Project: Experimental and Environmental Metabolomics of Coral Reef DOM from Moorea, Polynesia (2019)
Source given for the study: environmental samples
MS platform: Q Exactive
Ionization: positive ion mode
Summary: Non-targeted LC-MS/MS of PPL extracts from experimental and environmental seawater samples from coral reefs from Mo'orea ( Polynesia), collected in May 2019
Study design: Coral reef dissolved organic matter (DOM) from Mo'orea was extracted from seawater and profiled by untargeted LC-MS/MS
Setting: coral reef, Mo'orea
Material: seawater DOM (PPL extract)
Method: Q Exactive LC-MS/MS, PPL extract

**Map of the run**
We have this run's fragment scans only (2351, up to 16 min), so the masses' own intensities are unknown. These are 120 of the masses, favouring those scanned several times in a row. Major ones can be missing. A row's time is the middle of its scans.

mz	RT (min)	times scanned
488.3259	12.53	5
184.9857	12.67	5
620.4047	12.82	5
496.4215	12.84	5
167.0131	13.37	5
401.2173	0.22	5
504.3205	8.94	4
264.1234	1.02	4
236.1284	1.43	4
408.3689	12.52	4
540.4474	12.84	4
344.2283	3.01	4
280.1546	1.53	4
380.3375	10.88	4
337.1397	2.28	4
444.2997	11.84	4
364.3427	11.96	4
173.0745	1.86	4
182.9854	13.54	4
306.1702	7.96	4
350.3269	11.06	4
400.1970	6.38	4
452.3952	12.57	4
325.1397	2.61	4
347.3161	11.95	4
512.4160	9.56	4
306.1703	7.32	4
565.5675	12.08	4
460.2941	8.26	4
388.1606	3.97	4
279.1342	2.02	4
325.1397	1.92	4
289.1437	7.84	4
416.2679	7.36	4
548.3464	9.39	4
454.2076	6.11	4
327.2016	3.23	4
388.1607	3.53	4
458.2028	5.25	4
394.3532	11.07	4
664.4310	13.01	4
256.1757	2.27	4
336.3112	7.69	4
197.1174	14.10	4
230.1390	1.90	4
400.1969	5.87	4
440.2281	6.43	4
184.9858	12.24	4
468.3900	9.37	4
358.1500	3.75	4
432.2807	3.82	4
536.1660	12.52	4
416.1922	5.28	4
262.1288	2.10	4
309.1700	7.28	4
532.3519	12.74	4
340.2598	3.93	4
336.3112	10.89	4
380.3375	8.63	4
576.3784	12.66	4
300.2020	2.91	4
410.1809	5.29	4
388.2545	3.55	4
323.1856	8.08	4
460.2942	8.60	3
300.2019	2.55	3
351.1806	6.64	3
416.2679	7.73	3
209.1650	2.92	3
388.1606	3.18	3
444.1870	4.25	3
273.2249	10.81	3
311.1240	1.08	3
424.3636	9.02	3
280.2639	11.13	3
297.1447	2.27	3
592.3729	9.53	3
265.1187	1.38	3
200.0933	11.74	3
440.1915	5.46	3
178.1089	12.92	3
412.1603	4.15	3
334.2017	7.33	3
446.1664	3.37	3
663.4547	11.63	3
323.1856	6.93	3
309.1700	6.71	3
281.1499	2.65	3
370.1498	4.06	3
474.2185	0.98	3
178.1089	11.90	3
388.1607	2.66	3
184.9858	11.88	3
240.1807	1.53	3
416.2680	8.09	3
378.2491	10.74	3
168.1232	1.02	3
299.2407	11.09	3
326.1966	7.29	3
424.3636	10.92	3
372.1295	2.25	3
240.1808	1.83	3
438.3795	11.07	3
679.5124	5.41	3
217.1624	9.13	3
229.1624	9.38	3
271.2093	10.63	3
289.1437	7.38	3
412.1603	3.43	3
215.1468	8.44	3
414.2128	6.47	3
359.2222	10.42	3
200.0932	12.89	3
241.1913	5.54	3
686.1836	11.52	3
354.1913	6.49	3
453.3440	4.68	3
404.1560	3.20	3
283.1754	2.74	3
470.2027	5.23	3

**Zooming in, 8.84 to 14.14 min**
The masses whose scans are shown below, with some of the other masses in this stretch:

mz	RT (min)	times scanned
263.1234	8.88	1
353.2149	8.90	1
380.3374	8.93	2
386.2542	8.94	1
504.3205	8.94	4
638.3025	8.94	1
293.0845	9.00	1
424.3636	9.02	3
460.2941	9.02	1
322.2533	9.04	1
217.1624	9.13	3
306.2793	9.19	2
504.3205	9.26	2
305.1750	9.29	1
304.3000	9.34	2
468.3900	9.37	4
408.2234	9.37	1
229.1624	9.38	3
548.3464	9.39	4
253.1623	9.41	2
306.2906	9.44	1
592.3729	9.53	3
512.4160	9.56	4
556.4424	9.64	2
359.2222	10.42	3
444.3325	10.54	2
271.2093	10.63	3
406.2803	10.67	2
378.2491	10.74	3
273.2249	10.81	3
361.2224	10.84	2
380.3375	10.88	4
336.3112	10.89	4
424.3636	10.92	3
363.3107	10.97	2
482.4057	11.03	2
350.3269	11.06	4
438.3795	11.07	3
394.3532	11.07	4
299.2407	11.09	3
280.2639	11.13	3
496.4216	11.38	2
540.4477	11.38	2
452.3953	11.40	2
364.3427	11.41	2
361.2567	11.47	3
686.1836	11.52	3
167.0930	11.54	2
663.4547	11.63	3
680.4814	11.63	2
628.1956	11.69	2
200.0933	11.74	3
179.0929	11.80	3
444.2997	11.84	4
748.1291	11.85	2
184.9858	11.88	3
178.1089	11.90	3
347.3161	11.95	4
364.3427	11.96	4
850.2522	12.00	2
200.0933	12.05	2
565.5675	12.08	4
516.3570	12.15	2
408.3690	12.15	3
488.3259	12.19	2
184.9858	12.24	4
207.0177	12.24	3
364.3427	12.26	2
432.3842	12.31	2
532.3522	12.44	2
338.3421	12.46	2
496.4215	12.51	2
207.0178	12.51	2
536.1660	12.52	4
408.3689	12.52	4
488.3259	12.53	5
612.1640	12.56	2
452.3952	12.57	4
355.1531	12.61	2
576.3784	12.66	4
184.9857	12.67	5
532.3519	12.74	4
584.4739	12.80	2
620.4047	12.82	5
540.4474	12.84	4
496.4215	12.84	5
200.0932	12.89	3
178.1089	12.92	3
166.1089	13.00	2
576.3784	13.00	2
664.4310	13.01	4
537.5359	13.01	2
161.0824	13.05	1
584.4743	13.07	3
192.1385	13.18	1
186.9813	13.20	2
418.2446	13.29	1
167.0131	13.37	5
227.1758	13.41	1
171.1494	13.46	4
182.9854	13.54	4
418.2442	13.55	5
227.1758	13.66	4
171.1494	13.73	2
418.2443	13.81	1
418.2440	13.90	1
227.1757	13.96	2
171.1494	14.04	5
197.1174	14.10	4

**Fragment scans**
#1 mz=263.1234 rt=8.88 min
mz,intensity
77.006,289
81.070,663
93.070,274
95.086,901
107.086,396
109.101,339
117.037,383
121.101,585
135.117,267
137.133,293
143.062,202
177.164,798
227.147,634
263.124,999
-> Tentative composition C13H24ClOS+. (p = 0.53).
Peak formulas, by exact mass: m/z 263.124 precursor | m/z 227.147 C13H23OS+ loss of HCl | m/z 177.164 C13H21+ | m/z 143.062 C8H12Cl+ loss of C5H12OS | m/z 137.133 C10H17+ loss of C3H7ClOS | m/z 135.117 C10H15+ | m/z 121.101 C9H13+ | m/z 117.037 C5H9OS+ loss of C8H15Cl | m/z 109.101 C8H13+ loss of C5H11ClOS | m/z 107.086 C8H11+ | m/z 95.086 C7H11+ loss of C6H13ClOS | m/z 93.070 C7H9+ | m/z 81.070 C6H9+ loss of C7H15ClOS | m/z 77.006 C2H5OS+ loss of C11H19Cl

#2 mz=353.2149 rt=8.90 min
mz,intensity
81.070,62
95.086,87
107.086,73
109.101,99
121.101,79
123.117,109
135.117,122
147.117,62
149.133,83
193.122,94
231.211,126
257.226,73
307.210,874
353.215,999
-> Likely formula C20H32O3S ([M+H]+, ion C20H33O3S+). (p = 0.87).
Peak formulas, by exact mass: m/z 353.215 precursor | m/z 307.210 C19H31OS+ loss of CH2O2 | m/z 257.226 C19H29+ loss of CH4O3S | m/z 231.211 C17H27+ loss of C3H6O3S | m/z 193.122 C12H17O2+ loss of C8H16OS | m/z 149.133 C11H17+ | m/z 147.117 C11H15+ | m/z 135.117 C10H15+ | m/z 123.117 C9H15+ | m/z 121.101 C9H13+ | m/z 109.101 C8H13+ | m/z 107.086 C8H11+ | m/z 95.086 C7H11+ | m/z 81.070 C6H9+

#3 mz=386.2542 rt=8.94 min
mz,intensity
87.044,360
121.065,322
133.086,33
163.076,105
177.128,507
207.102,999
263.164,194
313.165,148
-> Likely Cc1cc(CCC(=O)OCCOCCOCCO)cc(C(C)(C)C)c1O (C20H32O6, [M+NH4]+). (p = 0.80). Class: Benzene and substituted derivatives.
Candidates for C20H32O6 [M+NH4]+, with the chance of each: Cc1cc(CCC(=O)OCCOCCOCCO)cc(C(C)(C)C)c1O (0.80) | not listed (0.20)
Peak formulas, by exact mass: m/z 313.165 C16H25O6+ loss of C4H11N | m/z 207.102 C12H15O3+ | m/z 177.128 C12H17O+ | m/z 163.076 C10H11O2+ | m/z 121.065 C8H9O+ | m/z 87.044 C4H7O2+

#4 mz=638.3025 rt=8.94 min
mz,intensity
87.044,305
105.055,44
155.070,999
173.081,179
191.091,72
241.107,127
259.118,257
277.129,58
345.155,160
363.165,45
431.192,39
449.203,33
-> Likely CC(O)CC(=O)OC(C)CC(=O)OC(C)CC(=O)OC(C)CC(=O)OC(C)CC(=O)OC(C)CC(=O)OC(C)CC(=O)O (C28H44O15, [M+NH4]+). (p = 0.75). Class: Carboxylic acids and derivatives.
Candidates for C28H44O15 [M+NH4]+, with the chance of each: CC(O)CC(=O)OC(C)CC(=O)OC(C)CC(=O)OC(C)CC(=O)OC(C)CC(=O)OC(C)CC(=O)OC(C)CC(=O)O (0.75) | not listed (0.25)
Peak formulas, by exact mass: m/z 363.165 C16H27O9+ | m/z 345.155 C16H25O8+ | m/z 277.129 C12H21O7+ | m/z 259.118 C12H19O6+ | m/z 241.107 C12H17O5+ | m/z 191.091 C8H15O5+ | m/z 173.081 C8H13O4+ | m/z 155.070 C8H11O3+ | m/z 105.055 C4H9O3+ | m/z 87.044 C4H7O2+

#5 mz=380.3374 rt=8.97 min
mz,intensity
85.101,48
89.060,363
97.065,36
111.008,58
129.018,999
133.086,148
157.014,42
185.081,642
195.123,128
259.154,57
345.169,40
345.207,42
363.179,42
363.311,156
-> The ion is C20H46NO5+.

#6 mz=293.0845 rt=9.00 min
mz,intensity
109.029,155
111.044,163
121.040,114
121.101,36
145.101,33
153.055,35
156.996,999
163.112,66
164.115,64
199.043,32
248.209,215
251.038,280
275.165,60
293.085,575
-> Tentatively 4-((4-Isopropoxyphenyl)sulfonyl)phenol, CC(C)Oc1ccc(S(=O)(=O)c2ccc(O)cc2)cc1 (C15H16O4S, [M+H]+). (p = 0.53). Class: Benzene and substituted derivatives.
Candidates for C15H16O4S [M+H]+, with the chance of each: 4-((4-Isopropoxyphenyl)sulfonyl)phenol, CC(C)Oc1ccc(S(=O)(=O)c2ccc(O)cc2)cc1 (0.53) | not listed (0.47)
Peak formulas, by exact mass: m/z 293.085 precursor | m/z 251.038 C12H11O4S+ loss of C3H6 | m/z 163.112 C11H15O+ loss of C4H2O3S | m/z 156.996 C6H5O3S+ loss of C9H12O | m/z 111.044 C6H7O2+ loss of C9H10O2S | m/z 109.029 C6H5O2+ loss of C9H12O2S

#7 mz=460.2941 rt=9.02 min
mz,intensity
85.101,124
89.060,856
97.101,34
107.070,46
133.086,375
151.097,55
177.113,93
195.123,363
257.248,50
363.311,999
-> Likely CCCCCCCCCCCCOCCOCCOCCOCCOS(=O)(=O)O or a close isomer (C20H42O8S, [M+NH4]+). (p = 0.75). Class: Organic sulfuric acids and derivatives.
Peak formulas, by exact mass: m/z 363.311 C20H43O5+ loss of H3NO3S | m/z 257.248 C16H33O2+ | m/z 195.123 C8H19O5+ | m/z 177.113 C8H17O4+ | m/z 151.097 C6H15O4+ | m/z 133.086 C6H13O3+ | m/z 107.070 C4H11O3+ | m/z 89.060 C4H9O2+ | m/z 85.101 C6H13+

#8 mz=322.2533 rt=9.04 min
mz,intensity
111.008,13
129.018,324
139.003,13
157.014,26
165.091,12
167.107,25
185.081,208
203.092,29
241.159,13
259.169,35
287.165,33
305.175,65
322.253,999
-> Not annotated.

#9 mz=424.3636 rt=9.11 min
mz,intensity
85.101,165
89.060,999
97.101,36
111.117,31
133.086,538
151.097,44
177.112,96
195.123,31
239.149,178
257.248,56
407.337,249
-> Likely Laureth-5, CCCCCCCCCCCCOCCOCCOCCOCCOCCO or a close isomer (C22H46O6, [M+NH4]+). (p = 0.82). Class: Organooxygen compounds.
Peak formulas, by exact mass: m/z 407.337 C22H47O6+ loss of NH3 | m/z 239.149 C10H23O6+ loss of C12H27N | m/z 151.097 C6H15O4+ | m/z 85.101 C6H13+

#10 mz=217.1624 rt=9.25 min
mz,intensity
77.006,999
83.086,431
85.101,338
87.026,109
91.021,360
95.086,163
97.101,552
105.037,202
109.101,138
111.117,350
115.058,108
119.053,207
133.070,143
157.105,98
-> Formula candidates: C12H25OS+, score 0.85. Top candidate: [M+H]+ of C12H24OS. Under C12H25OS+: fragment formulas: 157.105 C9H17S+, 119.053 C5H11OS+, 115.058 C6H11S+, 111.117 C8H15+, 109.101 C8H13+, 105.037 C4H9OS+, 97.101 C7H13+, 95.086 C7H11+, 91.021 C3H7OS+, 87.026 C4H7S+, 85.101 C6H13+, 83.086 C6H11+, 77.006 C2H5OS+.

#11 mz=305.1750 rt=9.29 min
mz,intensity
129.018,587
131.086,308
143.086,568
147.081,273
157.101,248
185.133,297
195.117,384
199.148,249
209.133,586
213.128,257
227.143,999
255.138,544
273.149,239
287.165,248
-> The ion is C18H25O4+. This scan alone may not settle the call. (p = 0.97).
Peak formulas, by exact mass: m/z 287.165 C18H23O3+ loss of H2O | m/z 273.149 C17H21O3+ loss of CH4O | m/z 255.138 C17H19O2+ | m/z 227.143 C16H19O+ loss of C2H6O3 | m/z 213.128 C15H17O+ loss of C3H8O3 | m/z 209.133 C16H17+ | m/z 199.148 C15H19+ loss of C3H6O4 | m/z 195.117 C15H15+ | m/z 185.133 C14H17+ loss of C4H8O4 | m/z 157.101 C12H13+ loss of C6H12O4 | m/z 147.081 C10H11O+ loss of C8H14O3 | m/z 143.086 C11H11+ loss of C7H14O4 | m/z 131.086 C10H11+ loss of C8H14O4 | m/z 129.018 C5H5O4+ loss of C13H20

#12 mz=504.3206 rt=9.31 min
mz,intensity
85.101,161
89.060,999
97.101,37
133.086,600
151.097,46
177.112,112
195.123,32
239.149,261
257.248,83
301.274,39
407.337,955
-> Likely C12-alkyl-5-ethoxy-sulfate, CCCCCCCCCCCCOCCOCCOCCOCCOCCOS(=O)(=O)O or a close isomer (C22H46O9S, [M+NH4]+). (p = 0.74). Class: Organic sulfuric acids and derivatives.
Peak formulas, by exact mass: m/z 407.337 C22H47O6+ loss of H3NO3S | m/z 257.248 C16H33O2+ | m/z 239.149 C10H23O6+ | m/z 177.112 C8H17O4+ | m/z 151.097 C6H15O4+ | m/z 133.086 C6H13O3+ | m/z 89.060 C4H9O2+ | m/z 85.101 C6H13+

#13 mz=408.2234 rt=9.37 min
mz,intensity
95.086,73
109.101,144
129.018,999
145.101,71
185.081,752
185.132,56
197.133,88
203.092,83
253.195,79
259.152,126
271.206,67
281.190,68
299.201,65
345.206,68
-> Tentatively CCCCOC(=O)CC(O)(CC(=O)OCC(=O)OCC)C(=O)OCCCC or a related isomer (C18H30O9, [M+NH4]+). (p = 0.50). Class: Carboxylic acids and derivatives.
Peak formulas, by exact mass: m/z 203.092 C9H15O5+ | m/z 197.133 C15H17+ | m/z 185.132 C14H17+ | m/z 185.081 C9H13O4+ | m/z 145.101 C11H13+ | m/z 129.018 C5H5O4+ | m/z 109.101 C8H13+ | m/z 95.086 C7H11+

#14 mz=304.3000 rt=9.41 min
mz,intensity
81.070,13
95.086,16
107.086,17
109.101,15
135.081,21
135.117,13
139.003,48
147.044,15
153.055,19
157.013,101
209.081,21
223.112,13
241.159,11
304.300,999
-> Tentative composition C21H38N+. The call may need more than this one scan.

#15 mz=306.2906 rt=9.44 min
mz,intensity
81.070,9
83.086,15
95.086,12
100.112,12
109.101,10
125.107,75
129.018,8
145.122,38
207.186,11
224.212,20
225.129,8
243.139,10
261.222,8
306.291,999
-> Tentative composition C19H36N3+. (p = 0.64).
Candidates for C19H35N3 [M+H]+, with the chance of each: 1,2,3-tricyclohexylguanidine, C1CCC(N=C(NC2CCCCC2)NC2CCCCC2)CC1 (0.29) | not listed (0.71)
Peak formulas, by exact mass: m/z 306.291 precursor | m/z 224.212 C13H26N3+ loss of C6H10 | m/z 207.186 C13H23N2+ loss of C6H13N | m/z 125.107 C7H13N2+ loss of C12H23N | m/z 109.101 C8H13+ loss of C11H23N3 | m/z 100.112 C6H14N+ | m/z 95.086 C7H11+ | m/z 83.086 C6H11+ | m/z 81.070 C6H9+

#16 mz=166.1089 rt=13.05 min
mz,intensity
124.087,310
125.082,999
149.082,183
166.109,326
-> The ion is C7H12N5+. (p = 1.00).
Peak formulas, by exact mass: m/z 166.109 precursor | m/z 149.082 C7H9N4+ loss of NH3 | m/z 125.082 C5H9N4+ loss of C2H3N | m/z 124.087 C6H10N3+ loss of CH2N2

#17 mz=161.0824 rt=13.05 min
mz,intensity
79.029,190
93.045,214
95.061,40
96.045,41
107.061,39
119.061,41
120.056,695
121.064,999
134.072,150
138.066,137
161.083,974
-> The ion is C8H9N4+. (p = 1.00).
Peak formulas, by exact mass: m/z 161.083 precursor | m/z 134.072 C7H8N3+ loss of HCN | m/z 121.064 C6H7N3+• | m/z 120.056 C6H6N3+ loss of C2H3N | m/z 119.061 C7H7N2+ loss of CH2N2 | m/z 93.045 C5H5N2+ loss of C3H4N2 | m/z 79.029 C4H3N2+ loss of C4H6N2

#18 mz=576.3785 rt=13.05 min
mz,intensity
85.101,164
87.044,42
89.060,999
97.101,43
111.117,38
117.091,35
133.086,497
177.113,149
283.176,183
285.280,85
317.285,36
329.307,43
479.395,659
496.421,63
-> Likely formula C26H54O10S ([M+NH4]+, ion C26H58NO10S+). (p = 0.95). Class: Organic sulfuric acids and derivatives.
Peak formulas, by exact mass: m/z 479.395 C26H55O7+ loss of H3NO3S | m/z 329.307 C20H41O3+ | m/z 285.280 C18H37O2+ | m/z 283.176 C12H27O7+ | m/z 177.113 C8H17O4+ | m/z 133.086 C6H13O3+ | m/z 97.101 C7H13+ | m/z 89.060 C4H9O2+ | m/z 87.044 C4H7O2+ | m/z 85.101 C6H13+

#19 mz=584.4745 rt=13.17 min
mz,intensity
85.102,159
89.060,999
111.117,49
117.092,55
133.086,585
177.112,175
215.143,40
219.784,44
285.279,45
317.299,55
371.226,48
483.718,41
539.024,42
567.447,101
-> The ion is C30H66NO9+. (p = 1.00). Class: Organooxygen compounds.
Peak formulas, by exact mass: m/z 567.447 C30H63O9+ loss of NH3 | m/z 285.279 C18H37O2+ | m/z 215.143 C15H19O+ | m/z 177.112 C8H17O4+ | m/z 133.086 C6H13O3+ | m/z 117.092 C6H13O2+ | m/z 111.117 C8H15+ | m/z 89.060 C4H9O2+ | m/z 85.102 C6H13+

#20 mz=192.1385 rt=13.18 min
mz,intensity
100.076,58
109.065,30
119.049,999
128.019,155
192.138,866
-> The ion is C12H18NO+. (p = 1.00). Class: Benzene and substituted derivatives.
Peak formulas, by exact mass: m/z 192.138 precursor | m/z 119.049 C8H7O+ loss of C4H11N | m/z 100.076 C5H10NO+ loss of C7H8

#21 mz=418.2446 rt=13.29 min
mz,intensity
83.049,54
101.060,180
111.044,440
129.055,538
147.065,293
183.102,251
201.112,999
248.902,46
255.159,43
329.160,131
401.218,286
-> Level 3: C20H32O8 | [M+NH4]+ | (AA-BD)2 cylic or isomer | C1CCOC(=O)CCCCC(=O)OCCCCOC(=O)CCCCC(=O)OC1.
Peak formulas, by exact mass: m/z 401.218 C20H33O8+ loss of NH3 | m/z 255.159 C14H23O4+ loss of C6H13NO4 | m/z 201.112 C10H17O4+ | m/z 183.102 C10H15O3+ | m/z 147.065 C6H11O4+ | m/z 129.055 C6H9O3+ | m/z 111.044 C6H7O2+ | m/z 101.060 C5H9O2+ | m/z 83.049 C5H7O+

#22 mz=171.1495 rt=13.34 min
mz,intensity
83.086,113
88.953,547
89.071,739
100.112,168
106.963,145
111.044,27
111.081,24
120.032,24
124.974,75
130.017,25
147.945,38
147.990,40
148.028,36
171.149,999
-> Likely formula C9H18N2O ([M+H]+, ion C9H19N2O+). (p = 0.92).
Peak formulas, by exact mass: m/z 171.149 precursor | m/z 100.112 C6H14N+ loss of C3H5NO | m/z 89.071 C3H9N2O+ loss of C6H10 | m/z 83.086 C6H11+ loss of C3H8N2O

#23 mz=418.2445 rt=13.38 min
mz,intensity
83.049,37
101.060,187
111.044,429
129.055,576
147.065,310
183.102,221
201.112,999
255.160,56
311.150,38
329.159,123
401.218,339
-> C20H32O8, [M+NH4]+: (AA-BD)2 cylic or an isomer (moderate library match). O=C1CCCCC(=O)OCCCCOC(=O)CCCCC(=O)OCCCCO1.
Peak formulas, by exact mass: m/z 401.218 C20H33O8+ loss of NH3 | m/z 255.160 C14H23O4+ loss of C6H13NO4 | m/z 201.112 C10H17O4+ | m/z 183.102 C10H15O3+ | m/z 147.065 C6H11O4+ | m/z 129.055 C6H9O3+ | m/z 111.044 C6H7O2+ | m/z 101.060 C5H9O2+ | m/z 83.049 C5H7O+

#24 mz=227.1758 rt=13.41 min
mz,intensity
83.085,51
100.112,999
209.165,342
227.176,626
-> The ion is C12H23N2O2+. (p = 1.00).
Peak formulas, by exact mass: m/z 227.176 precursor | m/z 209.165 C12H21N2O+ loss of H2O | m/z 100.112 C6H14N+ loss of C6H9NO2 | m/z 83.085 C6H11+ loss of C6H12N2O2

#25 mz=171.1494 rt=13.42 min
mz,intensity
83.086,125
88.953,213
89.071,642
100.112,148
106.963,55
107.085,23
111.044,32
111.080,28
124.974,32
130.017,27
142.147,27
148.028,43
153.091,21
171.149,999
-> Likely formula C9H18N2O ([M+H]+, ion C9H19N2O+). (p = 0.96).
Peak formulas, by exact mass: m/z 171.149 precursor | m/z 111.080 C7H11O+ loss of C2H8N2 | m/z 100.112 C6H14N+ loss of C3H5NO | m/z 89.071 C3H9N2O+ loss of C6H10 | m/z 83.086 C6H11+ loss of C3H8N2O

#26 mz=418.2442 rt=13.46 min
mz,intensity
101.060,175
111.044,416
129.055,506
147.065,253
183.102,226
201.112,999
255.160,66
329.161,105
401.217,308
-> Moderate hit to (AA-BD)2 cylic, O=C1CCCCC(=O)OCCCCOC(=O)CCCCC(=O)OCCCCO1; C20H32O8 as [M+NH4]+. The formula is firmer than the structure.
Peak formulas, by exact mass: m/z 401.217 C20H33O8+ loss of NH3 | m/z 255.160 C14H23O4+ loss of C6H13NO4 | m/z 201.112 C10H17O4+ | m/z 183.102 C10H15O3+ | m/z 147.065 C6H11O4+ | m/z 129.055 C6H9O3+ | m/z 111.044 C6H7O2+ | m/z 101.060 C5H9O2+

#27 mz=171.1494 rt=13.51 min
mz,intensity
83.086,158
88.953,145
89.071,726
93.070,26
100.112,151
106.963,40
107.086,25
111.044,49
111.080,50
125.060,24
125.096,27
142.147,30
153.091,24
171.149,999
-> Likely formula C9H18N2O ([M+H]+, ion C9H19N2O+). (p = 0.98).
Peak formulas, by exact mass: m/z 171.149 precursor | m/z 111.080 C7H11O+ loss of C2H8N2 | m/z 100.112 C6H14N+ loss of C3H5NO | m/z 89.071 C3H9N2O+ loss of C6H10 | m/z 83.086 C6H11+ loss of C3H8N2O

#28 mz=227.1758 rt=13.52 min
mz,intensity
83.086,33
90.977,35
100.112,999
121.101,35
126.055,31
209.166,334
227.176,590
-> The ion is C12H23N2O2+. (p = 1.00).
Peak formulas, by exact mass: m/z 227.176 precursor | m/z 209.166 C12H21N2O+ loss of H2O | m/z 100.112 C6H14N+ loss of C6H9NO2

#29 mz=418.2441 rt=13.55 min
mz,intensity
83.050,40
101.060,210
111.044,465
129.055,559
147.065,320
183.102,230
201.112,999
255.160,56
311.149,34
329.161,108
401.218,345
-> Tentative: (AA-BD)2 cylic (C20H32O8, [M+NH4]+), C1CCC(=O)OCCCCOC(=O)CCCCC(=O)OCCCCOC(=O)C1, or a close isomer.
Peak formulas, by exact mass: m/z 401.218 C20H33O8+ loss of NH3 | m/z 201.112 C10H17O4+ | m/z 183.102 C10H15O3+ | m/z 147.065 C6H11O4+ | m/z 129.055 C6H9O3+ | m/z 111.044 C6H7O2+ | m/z 101.060 C5H9O2+ | m/z 83.050 C5H7O+

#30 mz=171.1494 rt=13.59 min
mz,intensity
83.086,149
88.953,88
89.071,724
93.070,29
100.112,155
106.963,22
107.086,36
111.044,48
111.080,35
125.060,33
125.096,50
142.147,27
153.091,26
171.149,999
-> Likely formula C9H18N2O ([M+H]+, ion C9H19N2O+). (p = 0.98).
Peak formulas, by exact mass: m/z 171.149 precursor | m/z 125.096 C8H13O+ loss of CH6N2 | m/z 111.080 C7H11O+ loss of C2H8N2 | m/z 107.086 C8H11+ | m/z 100.112 C6H14N+ loss of C3H5NO | m/z 93.070 C7H9+ | m/z 89.071 C3H9N2O+ loss of C6H10 | m/z 83.086 C6H11+ loss of C3H8N2O

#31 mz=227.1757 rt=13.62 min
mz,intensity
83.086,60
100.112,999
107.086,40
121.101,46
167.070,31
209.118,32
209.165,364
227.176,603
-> The ion is C12H23N2O2+. (p = 1.00).
Peak formulas, by exact mass: m/z 227.176 precursor | m/z 209.165 C12H21N2O+ loss of H2O | m/z 121.101 C9H13+ loss of C3H10N2O2 | m/z 100.112 C6H14N+ loss of C6H9NO2 | m/z 83.086 C6H11+ loss of C6H12N2O2

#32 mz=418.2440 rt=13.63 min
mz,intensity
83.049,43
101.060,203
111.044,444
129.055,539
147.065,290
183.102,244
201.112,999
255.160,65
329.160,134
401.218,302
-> C20H32O8, [M+NH4]+: (AA-BD)2 cylic or an isomer (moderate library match). O=C1CCCCC(=O)OCCCCOC(=O)CCCCC(=O)OCCCCO1.
Peak formulas, by exact mass: m/z 401.218 C20H33O8+ loss of NH3 | m/z 255.160 C14H23O4+ loss of C6H13NO4 | m/z 201.112 C10H17O4+ | m/z 183.102 C10H15O3+ | m/z 147.065 C6H11O4+ | m/z 129.055 C6H9O3+ | m/z 111.044 C6H7O2+ | m/z 101.060 C5H9O2+ | m/z 83.049 C5H7O+

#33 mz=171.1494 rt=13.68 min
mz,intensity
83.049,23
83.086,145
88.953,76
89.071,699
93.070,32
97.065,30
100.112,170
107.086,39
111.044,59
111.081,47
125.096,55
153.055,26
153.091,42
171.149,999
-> Likely formula C9H18N2O ([M+H]+, ion C9H19N2O+). (p = 0.98).
Peak formulas, by exact mass: m/z 171.149 precursor | m/z 125.096 C8H13O+ loss of CH6N2 | m/z 111.081 C7H11O+ loss of C2H8N2 | m/z 107.086 C8H11+ | m/z 100.112 C6H14N+ loss of C3H5NO | m/z 97.065 C6H9O+ loss of C3H10N2 | m/z 93.070 C7H9+ | m/z 89.071 C3H9N2O+ loss of C6H10 | m/z 83.086 C6H11+ loss of C3H8N2O

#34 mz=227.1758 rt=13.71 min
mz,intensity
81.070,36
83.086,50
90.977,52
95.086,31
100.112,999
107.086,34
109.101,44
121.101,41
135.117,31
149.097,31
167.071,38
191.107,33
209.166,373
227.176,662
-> The ion is C12H23N2O2+. (p = 1.00).
Peak formulas, by exact mass: m/z 227.176 precursor | m/z 209.166 C12H21N2O+ loss of H2O | m/z 121.101 C9H13+ loss of C3H10N2O2 | m/z 109.101 C8H13+ loss of C4H10N2O2 | m/z 100.112 C6H14N+ loss of C6H9NO2 | m/z 83.086 C6H11+ loss of C6H12N2O2

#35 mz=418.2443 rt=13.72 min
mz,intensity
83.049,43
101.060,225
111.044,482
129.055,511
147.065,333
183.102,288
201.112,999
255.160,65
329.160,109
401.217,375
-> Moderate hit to (AA-BD)2 cylic, C1CCCC(=O)OCCCCOC(=O)CCCCC(=O)OCCCCOC1=O; C20H32O8 as [M+NH4]+. The formula is firmer than the structure.
Peak formulas, by exact mass: m/z 401.217 C20H33O8+ loss of NH3 | m/z 255.160 C14H23O4+ loss of C6H13NO4 | m/z 201.112 C10H17O4+ | m/z 183.102 C10H15O3+ | m/z 147.065 C6H11O4+ | m/z 129.055 C6H9O3+ | m/z 111.044 C6H7O2+ | m/z 101.060 C5H9O2+ | m/z 83.049 C5H7O+

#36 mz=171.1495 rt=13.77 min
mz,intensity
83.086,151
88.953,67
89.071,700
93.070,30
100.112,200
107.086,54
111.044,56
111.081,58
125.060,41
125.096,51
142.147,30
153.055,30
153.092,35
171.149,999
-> Likely formula C9H18N2O ([M+H]+, ion C9H19N2O+). (p = 0.99).
Peak formulas, by exact mass: m/z 171.149 precursor | m/z 125.096 C8H13O+ loss of CH6N2 | m/z 111.081 C7H11O+ loss of C2H8N2 | m/z 107.086 C8H11+ | m/z 100.112 C6H14N+ loss of C3H5NO | m/z 93.070 C7H9+ | m/z 89.071 C3H9N2O+ loss of C6H10 | m/z 83.086 C6H11+ loss of C3H8N2O

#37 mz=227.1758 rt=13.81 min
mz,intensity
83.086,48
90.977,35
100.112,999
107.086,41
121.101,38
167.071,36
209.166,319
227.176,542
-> The ion is C12H23N2O2+. (p = 1.00).
Peak formulas, by exact mass: m/z 227.176 precursor | m/z 209.166 C12H21N2O+ loss of H2O | m/z 107.086 C8H11+ loss of C4H12N2O2 | m/z 100.112 C6H14N+ loss of C6H9NO2 | m/z 83.086 C6H11+ loss of C6H12N2O2

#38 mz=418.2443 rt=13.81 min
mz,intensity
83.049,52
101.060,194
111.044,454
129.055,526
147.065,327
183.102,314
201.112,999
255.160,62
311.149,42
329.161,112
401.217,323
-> Formula C20H32O8, ion [M+NH4]+. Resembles (AA-BD)2 cylic (O=C1CCCCC(=O)OCCCCOC(=O)CCCCC(=O)OCCCCO1) but not peak for peak; possibly an isomer.
Peak formulas, by exact mass: m/z 401.217 C20H33O8+ loss of NH3 | m/z 255.160 C14H23O4+ loss of C6H13NO4 | m/z 201.112 C10H17O4+ | m/z 183.102 C10H15O3+ | m/z 147.065 C6H11O4+ | m/z 129.055 C6H9O3+ | m/z 111.044 C6H7O2+ | m/z 101.060 C5H9O2+ | m/z 83.049 C5H7O+

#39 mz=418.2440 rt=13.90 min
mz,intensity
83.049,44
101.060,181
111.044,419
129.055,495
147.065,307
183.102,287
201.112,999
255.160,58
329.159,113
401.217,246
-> [M+NH4]+ of C20H32O8. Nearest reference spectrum (AA-BD)2 cylic, O=C1CCCCC(=O)OCCCCOC(=O)CCCCC(=O)OCCCCO1; the fit is partial, so an isomer is as likely.
Peak formulas, by exact mass: m/z 401.217 C20H33O8+ loss of NH3 | m/z 255.160 C14H23O4+ loss of C6H13NO4 | m/z 201.112 C10H17O4+ | m/z 183.102 C10H15O3+ | m/z 147.065 C6H11O4+ | m/z 129.055 C6H9O3+ | m/z 111.044 C6H7O2+ | m/z 101.060 C5H9O2+ | m/z 83.049 C5H7O+

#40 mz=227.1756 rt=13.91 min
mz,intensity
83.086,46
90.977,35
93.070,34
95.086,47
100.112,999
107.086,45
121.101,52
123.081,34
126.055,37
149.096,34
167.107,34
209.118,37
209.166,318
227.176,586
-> The ion is C12H23N2O2+. (p = 1.00).
Peak formulas, by exact mass: m/z 227.176 precursor | m/z 209.166 C12H21N2O+ loss of H2O | m/z 121.101 C9H13+ loss of C3H10N2O2 | m/z 107.086 C8H11+ loss of C4H12N2O2 | m/z 100.112 C6H14N+ loss of C6H9NO2 | m/z 95.086 C7H11+ loss of C5H12N2O2 | m/z 83.086 C6H11+ loss of C6H12N2O2

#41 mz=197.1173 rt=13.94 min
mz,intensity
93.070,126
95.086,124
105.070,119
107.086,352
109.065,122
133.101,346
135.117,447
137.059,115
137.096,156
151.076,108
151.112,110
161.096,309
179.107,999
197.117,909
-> Loliolide, C11H16O3, [M+H]+, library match (level 2). SMILES CC1(C)CC(O)CC2(C)OC(=O)C=C12. (Organoheterocyclic compounds > Benzofurans).
Peak formulas, by exact mass: m/z 197.117 precursor | m/z 179.107 C11H15O2+ loss of H2O | m/z 161.096 C11H13O+ loss of 2 H2O | m/z 151.112 C10H15O+ loss of CH2O2 | m/z 151.076 C9H11O2+ loss of C2H6O | m/z 137.096 C9H13O+ loss of C2H4O2 | m/z 137.059 C8H9O2+ loss of C3H8O | m/z 135.117 C10H15+ loss of CH2O3 | m/z 133.101 C10H13+ loss of CH2O2 + H2O | m/z 109.065 C7H9O+ loss of C4H8O2 | m/z 107.086 C8H11+ loss of C3H6O3 | m/z 105.070 C8H9+ loss of C3H8O3 | m/z 95.086 C7H11+ loss of C4H6O3 | m/z 93.070 C7H9+ loss of C4H8O3

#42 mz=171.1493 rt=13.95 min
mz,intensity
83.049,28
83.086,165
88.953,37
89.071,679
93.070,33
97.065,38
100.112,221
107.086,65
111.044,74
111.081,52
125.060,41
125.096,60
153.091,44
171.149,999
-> Likely formula C9H18N2O ([M+H]+, ion C9H19N2O+). (p = 0.98).
Peak formulas, by exact mass: m/z 171.149 precursor | m/z 125.096 C8H13O+ loss of CH6N2 | m/z 111.081 C7H11O+ loss of C2H8N2 | m/z 107.086 C8H11+ | m/z 100.112 C6H14N+ loss of C3H5NO | m/z 97.065 C6H9O+ loss of C3H10N2 | m/z 93.070 C7H9+ | m/z 89.071 C3H9N2O+ loss of C6H10 | m/z 83.086 C6H11+ loss of C3H8N2O | m/z 83.049 C5H7O+ loss of C4H12N2

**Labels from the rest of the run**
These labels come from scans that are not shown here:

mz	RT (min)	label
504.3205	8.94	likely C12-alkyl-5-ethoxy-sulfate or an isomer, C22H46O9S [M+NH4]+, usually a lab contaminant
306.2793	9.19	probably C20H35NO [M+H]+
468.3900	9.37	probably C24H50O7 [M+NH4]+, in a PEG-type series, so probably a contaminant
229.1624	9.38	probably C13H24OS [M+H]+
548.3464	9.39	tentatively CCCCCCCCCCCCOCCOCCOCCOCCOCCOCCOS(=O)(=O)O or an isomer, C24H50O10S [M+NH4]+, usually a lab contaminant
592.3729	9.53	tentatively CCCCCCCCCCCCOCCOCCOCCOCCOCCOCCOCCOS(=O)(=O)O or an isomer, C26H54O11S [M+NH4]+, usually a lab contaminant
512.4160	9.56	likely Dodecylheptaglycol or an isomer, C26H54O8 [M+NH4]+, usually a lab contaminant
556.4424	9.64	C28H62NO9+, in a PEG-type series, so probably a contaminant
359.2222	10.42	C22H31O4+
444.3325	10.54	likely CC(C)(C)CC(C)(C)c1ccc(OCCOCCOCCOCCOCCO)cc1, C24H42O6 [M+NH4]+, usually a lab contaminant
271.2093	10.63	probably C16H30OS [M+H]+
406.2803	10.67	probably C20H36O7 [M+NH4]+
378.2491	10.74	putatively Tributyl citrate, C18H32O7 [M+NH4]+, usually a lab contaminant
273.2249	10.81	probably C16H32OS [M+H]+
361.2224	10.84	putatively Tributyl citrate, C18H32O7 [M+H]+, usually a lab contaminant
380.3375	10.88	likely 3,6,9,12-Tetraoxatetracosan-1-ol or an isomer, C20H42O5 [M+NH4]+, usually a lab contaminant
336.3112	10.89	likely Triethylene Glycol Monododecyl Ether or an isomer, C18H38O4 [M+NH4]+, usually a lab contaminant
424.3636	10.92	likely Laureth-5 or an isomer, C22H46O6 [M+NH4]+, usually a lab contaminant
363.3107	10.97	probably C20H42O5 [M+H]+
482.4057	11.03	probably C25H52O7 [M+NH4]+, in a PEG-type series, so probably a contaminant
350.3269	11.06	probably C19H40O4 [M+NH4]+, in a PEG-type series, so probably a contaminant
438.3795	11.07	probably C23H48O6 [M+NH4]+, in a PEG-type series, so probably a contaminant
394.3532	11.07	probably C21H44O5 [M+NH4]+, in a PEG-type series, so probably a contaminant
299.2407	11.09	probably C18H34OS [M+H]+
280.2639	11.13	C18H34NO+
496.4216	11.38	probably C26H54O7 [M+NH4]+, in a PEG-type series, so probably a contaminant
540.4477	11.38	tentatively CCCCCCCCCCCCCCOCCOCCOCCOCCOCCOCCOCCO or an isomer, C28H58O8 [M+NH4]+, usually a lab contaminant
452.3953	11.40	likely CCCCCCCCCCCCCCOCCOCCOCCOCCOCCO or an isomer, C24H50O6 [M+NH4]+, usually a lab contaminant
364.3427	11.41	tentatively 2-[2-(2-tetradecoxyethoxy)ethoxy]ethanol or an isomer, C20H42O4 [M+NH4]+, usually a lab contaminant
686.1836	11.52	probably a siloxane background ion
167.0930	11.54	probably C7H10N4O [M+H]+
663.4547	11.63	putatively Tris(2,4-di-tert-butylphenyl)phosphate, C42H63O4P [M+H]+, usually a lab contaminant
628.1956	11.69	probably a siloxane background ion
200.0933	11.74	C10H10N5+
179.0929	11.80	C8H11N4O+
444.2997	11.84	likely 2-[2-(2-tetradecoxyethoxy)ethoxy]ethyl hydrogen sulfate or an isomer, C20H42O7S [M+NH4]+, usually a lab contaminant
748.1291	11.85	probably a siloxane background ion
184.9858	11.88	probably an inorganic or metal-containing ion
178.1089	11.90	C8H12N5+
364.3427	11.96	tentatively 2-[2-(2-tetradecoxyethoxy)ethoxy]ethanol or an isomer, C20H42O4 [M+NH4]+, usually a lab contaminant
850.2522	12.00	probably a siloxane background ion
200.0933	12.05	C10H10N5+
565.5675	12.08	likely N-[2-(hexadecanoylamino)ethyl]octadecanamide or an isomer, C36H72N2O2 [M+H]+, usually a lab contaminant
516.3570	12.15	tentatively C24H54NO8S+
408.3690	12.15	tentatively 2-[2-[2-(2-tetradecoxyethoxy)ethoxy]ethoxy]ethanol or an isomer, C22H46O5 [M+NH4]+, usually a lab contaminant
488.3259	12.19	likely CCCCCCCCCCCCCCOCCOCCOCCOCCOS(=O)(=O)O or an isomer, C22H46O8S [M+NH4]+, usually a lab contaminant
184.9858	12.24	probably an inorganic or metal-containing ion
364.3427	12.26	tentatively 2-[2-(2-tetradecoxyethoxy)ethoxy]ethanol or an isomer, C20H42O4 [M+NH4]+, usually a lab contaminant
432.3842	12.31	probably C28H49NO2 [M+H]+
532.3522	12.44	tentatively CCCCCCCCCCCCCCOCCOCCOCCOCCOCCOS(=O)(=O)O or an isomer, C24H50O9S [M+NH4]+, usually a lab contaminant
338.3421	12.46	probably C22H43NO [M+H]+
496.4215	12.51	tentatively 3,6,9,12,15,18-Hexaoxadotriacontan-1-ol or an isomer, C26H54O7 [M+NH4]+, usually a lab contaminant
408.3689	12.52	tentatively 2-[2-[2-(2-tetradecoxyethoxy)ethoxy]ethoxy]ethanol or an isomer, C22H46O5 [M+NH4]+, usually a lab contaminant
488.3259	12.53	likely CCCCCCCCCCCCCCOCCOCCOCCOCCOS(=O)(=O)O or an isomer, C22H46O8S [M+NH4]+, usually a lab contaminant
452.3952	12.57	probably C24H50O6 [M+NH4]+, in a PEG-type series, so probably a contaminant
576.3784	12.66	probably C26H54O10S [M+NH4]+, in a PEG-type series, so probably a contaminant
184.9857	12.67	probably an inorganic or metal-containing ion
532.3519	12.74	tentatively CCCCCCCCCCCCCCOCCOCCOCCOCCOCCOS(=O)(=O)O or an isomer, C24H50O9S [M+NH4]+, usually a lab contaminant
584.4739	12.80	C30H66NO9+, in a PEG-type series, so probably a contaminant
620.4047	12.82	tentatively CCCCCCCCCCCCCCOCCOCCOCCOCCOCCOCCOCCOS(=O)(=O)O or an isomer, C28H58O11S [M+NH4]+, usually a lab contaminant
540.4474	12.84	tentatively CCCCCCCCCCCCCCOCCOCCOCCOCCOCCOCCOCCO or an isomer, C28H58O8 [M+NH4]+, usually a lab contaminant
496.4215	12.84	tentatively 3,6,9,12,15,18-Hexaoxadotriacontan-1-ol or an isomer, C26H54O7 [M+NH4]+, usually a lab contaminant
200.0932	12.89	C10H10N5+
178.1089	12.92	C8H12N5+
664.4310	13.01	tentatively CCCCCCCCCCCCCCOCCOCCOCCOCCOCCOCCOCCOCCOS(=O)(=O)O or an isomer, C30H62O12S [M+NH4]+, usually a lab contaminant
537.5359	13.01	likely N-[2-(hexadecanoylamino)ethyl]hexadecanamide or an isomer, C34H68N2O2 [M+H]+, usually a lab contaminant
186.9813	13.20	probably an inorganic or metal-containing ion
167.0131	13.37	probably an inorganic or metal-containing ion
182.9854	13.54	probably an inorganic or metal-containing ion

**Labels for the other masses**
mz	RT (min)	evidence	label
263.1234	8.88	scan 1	tentatively C13H24ClOS+
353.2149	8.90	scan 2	probably C20H32O3S [M+H]+
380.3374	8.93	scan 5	probably C20H46NO5+, in a PEG-type series, so probably a contaminant
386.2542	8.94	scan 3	likely Cc1cc(CCC(=O)OCCOCCOCCO)cc(C(C)(C)C)c1O, C20H32O6 [M+NH4]+, usually a lab contaminant
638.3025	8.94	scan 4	likely CC(O)CC(=O)OC(C)CC(=O)OC(C)CC(=O)OC(C)CC(=O)OC(C)CC(=O)OC(C)CC(=O)OC(C)CC(=O)O, C28H44O15 [M+NH4]+, usually a lab contaminant
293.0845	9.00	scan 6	tentatively 4-((4-Isopropoxyphenyl)sulfonyl)phenol, C15H16O4S [M+H]+, usually a lab contaminant
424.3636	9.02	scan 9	likely Laureth-5 or an isomer, C22H46O6 [M+NH4]+, usually a lab contaminant
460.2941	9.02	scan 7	likely CCCCCCCCCCCCOCCOCCOCCOCCOS(=O)(=O)O or an isomer, C20H42O8S [M+NH4]+, usually a lab contaminant
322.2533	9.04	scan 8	unassigned
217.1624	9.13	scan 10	unassigned
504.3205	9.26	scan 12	likely C12-alkyl-5-ethoxy-sulfate or an isomer, C22H46O9S [M+NH4]+, usually a lab contaminant
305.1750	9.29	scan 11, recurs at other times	probably C18H25O4+ (perhaps background, or a peak's tail)
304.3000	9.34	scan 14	tentatively C21H38N+
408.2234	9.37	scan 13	tentatively CCCCOC(=O)CC(O)(CC(=O)OCC(=O)OCC)C(=O)OCCCC or an isomer, C18H30O9 [M+NH4]+
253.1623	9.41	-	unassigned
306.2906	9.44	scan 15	tentatively C19H36N3+
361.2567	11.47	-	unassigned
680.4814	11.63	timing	probably [M+NH4]+ of the molecule that gives 663.4547 (putatively Tris(2,4-di-tert-butylphenyl)phosphate), usually a lab contaminant
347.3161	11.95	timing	probably [M+H]+ of the molecule that gives 364.3427 (tentatively 2-[2-(2-tetradecoxyethoxy)ethoxy]ethanol or an isomer), usually a lab contaminant
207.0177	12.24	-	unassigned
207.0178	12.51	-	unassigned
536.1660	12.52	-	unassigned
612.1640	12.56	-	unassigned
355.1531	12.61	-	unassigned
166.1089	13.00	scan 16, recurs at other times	C7H12N5+ (perhaps background, or a peak's tail)
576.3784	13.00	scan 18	probably C26H54O10S [M+NH4]+, in a PEG-type series, so probably a contaminant
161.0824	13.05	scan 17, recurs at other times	C8H9N4+ (perhaps background, or a peak's tail)
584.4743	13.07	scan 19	C30H66NO9+, in a PEG-type series, so probably a contaminant
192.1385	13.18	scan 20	C12H18NO+
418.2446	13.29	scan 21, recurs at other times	tentatively (AA-BD)2 cylic or an isomer, C20H32O8 [M+NH4]+, usually a lab contaminant (perhaps background, or a peak's tail)
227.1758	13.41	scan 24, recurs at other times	C12H23N2O2+ (perhaps background, or a peak's tail)
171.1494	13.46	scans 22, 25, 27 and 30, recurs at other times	probably C9H18N2O [M+H]+ (perhaps background, or a peak's tail)
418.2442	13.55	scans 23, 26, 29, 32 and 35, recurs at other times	tentatively (AA-BD)2 cylic or an isomer, C20H32O8 [M+NH4]+, usually a lab contaminant (perhaps background, or a peak's tail)
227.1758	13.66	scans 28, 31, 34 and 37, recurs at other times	C12H23N2O2+ (perhaps background, or a peak's tail)
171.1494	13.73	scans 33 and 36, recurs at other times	probably C9H18N2O [M+H]+ (perhaps background, or a peak's tail)
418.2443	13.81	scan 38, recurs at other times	tentatively (AA-BD)2 cylic or an isomer, C20H32O8 [M+NH4]+, usually a lab contaminant (perhaps background, or a peak's tail)
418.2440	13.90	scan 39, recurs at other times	tentatively (AA-BD)2 cylic or an isomer, C20H32O8 [M+NH4]+, usually a lab contaminant (perhaps background, or a peak's tail)
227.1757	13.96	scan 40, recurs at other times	C12H23N2O2+ (perhaps background, or a peak's tail)
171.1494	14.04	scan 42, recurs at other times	probably C9H18N2O [M+H]+ (perhaps background, or a peak's tail)
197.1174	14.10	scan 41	putatively Loliolide, C11H16O3 [M+H]+

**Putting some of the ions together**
- At 11.63 min, 2 masses probably come from one molecule, putatively Tris(2,4-di-tert-butylphenyl)phosphate (C42H63O4P), usually a lab contaminant: 663.4547 [M+H]+ and 680.4814 [M+NH4]+.
- At 11.96 min, 2 masses probably come from one molecule, tentatively 2-[2-(2-tetradecoxyethoxy)ethoxy]ethanol or an isomer (C20H42O4), usually a lab contaminant: 364.3427 [M+NH4]+ and 347.3161 [M+H]+.